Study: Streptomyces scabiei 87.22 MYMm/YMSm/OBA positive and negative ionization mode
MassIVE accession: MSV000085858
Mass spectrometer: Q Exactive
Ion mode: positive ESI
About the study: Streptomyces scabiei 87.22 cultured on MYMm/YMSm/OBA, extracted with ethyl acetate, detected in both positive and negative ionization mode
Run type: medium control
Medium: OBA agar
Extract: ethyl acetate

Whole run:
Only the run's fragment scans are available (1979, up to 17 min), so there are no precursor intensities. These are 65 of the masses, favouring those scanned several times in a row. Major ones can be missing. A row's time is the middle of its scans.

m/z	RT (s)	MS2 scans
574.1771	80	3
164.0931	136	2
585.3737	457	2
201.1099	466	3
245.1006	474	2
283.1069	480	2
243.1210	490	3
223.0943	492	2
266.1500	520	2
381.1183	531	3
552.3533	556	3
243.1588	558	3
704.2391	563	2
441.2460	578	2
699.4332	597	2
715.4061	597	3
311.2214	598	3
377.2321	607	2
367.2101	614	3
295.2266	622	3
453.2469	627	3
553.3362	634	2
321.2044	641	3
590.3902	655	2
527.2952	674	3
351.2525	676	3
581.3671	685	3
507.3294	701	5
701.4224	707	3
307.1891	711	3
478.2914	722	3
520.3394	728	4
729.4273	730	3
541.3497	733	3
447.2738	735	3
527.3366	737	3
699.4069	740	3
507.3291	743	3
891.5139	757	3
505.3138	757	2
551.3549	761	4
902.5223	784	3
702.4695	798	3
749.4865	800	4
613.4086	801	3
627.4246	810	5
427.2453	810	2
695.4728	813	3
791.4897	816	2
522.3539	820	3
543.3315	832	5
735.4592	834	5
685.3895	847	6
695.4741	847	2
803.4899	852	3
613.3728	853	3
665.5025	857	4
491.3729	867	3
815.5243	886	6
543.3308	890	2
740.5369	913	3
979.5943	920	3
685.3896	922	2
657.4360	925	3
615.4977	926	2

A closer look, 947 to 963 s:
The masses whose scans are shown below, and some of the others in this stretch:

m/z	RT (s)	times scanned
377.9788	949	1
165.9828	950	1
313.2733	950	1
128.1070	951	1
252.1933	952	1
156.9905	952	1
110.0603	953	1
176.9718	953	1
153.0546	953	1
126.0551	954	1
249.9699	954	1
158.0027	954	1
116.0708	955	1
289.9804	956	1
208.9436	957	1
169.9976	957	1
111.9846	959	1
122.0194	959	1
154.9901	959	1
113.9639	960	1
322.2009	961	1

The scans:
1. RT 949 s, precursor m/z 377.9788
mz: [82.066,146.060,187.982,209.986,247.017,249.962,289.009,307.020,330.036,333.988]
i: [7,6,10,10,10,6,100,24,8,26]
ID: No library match. No confident formula. Small ions: 146.060 C9H8NO+, 82.066 C5H8N+.

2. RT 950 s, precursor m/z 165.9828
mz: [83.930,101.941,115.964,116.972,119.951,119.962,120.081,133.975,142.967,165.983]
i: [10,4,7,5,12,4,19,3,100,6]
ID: Probably not a sample metabolite as such: chromium adduct ion, CrC4H6N2O2+. (p = 0.56)

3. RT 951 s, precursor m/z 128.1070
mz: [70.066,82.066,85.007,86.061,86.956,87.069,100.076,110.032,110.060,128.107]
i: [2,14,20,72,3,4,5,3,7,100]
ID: Ion formula C7H14NO+; adduct and structure open. (p = 0.95).
Peak formulas, by exact mass: m/z 82.066 C5H8N+ (C2H6O lost); m/z 86.061 C4H8NO+ (C3H6 lost); m/z 100.076 C5H10NO+ (C2H4 lost); m/z 128.107 C7H14NO+ precursor

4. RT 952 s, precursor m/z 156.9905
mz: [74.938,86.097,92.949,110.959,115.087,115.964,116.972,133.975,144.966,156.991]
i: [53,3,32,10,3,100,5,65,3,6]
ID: Likely inorganic or metal-containing ion. (p = 0.80)

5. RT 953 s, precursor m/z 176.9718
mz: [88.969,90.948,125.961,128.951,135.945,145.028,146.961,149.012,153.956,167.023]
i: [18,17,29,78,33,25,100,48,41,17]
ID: Probably not a sample metabolite as such: iron adduct ion, FeC4H6N2ONa+. (p = 0.93)

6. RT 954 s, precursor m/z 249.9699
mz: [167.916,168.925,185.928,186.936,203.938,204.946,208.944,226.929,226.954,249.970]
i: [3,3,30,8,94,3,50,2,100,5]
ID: Likely inorganic or metal-containing ion. (p = 0.80)

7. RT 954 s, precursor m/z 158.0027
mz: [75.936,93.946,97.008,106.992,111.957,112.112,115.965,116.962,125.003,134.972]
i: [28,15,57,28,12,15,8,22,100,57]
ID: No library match. No confident formula.

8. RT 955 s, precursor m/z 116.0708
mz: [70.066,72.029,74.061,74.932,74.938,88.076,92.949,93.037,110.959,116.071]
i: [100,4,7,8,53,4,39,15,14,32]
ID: C5H9NO2, seen as [M+H]+; assigned to Proline, O=C(O)C1CCCN1.

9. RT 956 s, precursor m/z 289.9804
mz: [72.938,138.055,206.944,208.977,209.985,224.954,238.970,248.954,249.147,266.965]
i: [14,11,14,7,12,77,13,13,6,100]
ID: Likely inorganic or metal-containing ion. (p = 0.65)

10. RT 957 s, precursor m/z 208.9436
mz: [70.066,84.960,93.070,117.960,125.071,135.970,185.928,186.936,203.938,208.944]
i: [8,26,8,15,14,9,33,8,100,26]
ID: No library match. No confident formula.

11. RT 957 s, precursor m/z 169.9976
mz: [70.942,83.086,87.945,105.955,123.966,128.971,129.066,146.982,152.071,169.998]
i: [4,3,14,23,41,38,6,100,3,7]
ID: Likely inorganic or metal-containing ion. (p = 0.80)

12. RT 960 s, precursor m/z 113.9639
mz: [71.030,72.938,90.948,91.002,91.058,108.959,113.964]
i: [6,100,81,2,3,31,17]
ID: Probably not a sample metabolite as such: iron adduct ion, FeC2H4NO+. (p = 0.97)

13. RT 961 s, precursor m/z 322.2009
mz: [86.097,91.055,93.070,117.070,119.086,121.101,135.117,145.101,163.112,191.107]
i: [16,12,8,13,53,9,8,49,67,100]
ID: [M+H]+ of C18H27NO4; probably CFA-L-isoleucine, CCC1C=C(C(=O)NC(C(=O)O)C(C)CC)C2CCC(=O)C2C1 or a near isomer. (p = 0.71). Likely class: Carboxylic acids and derivatives.
Peak formulas, by exact mass: m/z 86.097 C5H12N+; m/z 91.055 C7H7+; m/z 93.070 C7H9+; m/z 117.070 C9H9+; m/z 119.086 C9H11+; m/z 121.101 C9H13+; m/z 135.117 C10H15+; m/z 145.101 C11H13+; m/z 163.112 C11H15O+; m/z 191.107 C12H15O2+
Candidates for C18H27NO4 [M+H]+, with the chance of each: CFA-L-isoleucine, CCC1C=C(C(=O)NC(C(=O)O)C(C)CC)C2CCC(=O)C2C1: 0.44; none of these: 0.56

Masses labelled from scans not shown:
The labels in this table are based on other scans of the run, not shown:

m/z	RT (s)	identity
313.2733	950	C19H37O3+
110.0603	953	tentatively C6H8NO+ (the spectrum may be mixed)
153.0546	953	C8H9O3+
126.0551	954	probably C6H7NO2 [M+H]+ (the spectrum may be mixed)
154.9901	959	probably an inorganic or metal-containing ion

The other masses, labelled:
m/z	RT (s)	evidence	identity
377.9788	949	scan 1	not assigned
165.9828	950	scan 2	probably a chromium adduct ion
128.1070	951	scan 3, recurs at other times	C7H14NO+ (perhaps background, or a peak's tail)
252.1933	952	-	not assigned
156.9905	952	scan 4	probably an inorganic or metal-containing ion
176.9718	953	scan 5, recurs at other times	probably an iron adduct ion (perhaps background, or a peak's tail)
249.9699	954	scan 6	probably an inorganic or metal-containing ion
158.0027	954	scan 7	not assigned
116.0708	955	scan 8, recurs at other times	likely Proline, C5H9NO2 [M+H]+ (perhaps background, or a peak's tail)
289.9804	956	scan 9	probably an inorganic or metal-containing ion
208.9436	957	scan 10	not assigned
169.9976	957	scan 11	probably an inorganic or metal-containing ion
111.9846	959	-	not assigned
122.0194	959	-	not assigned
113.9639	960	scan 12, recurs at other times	probably an iron adduct ion (perhaps background, or a peak's tail)
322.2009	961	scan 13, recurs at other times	likely CFA-L-isoleucine or an isomer, C18H27NO4 [M+H]+ (perhaps background, or a peak's tail)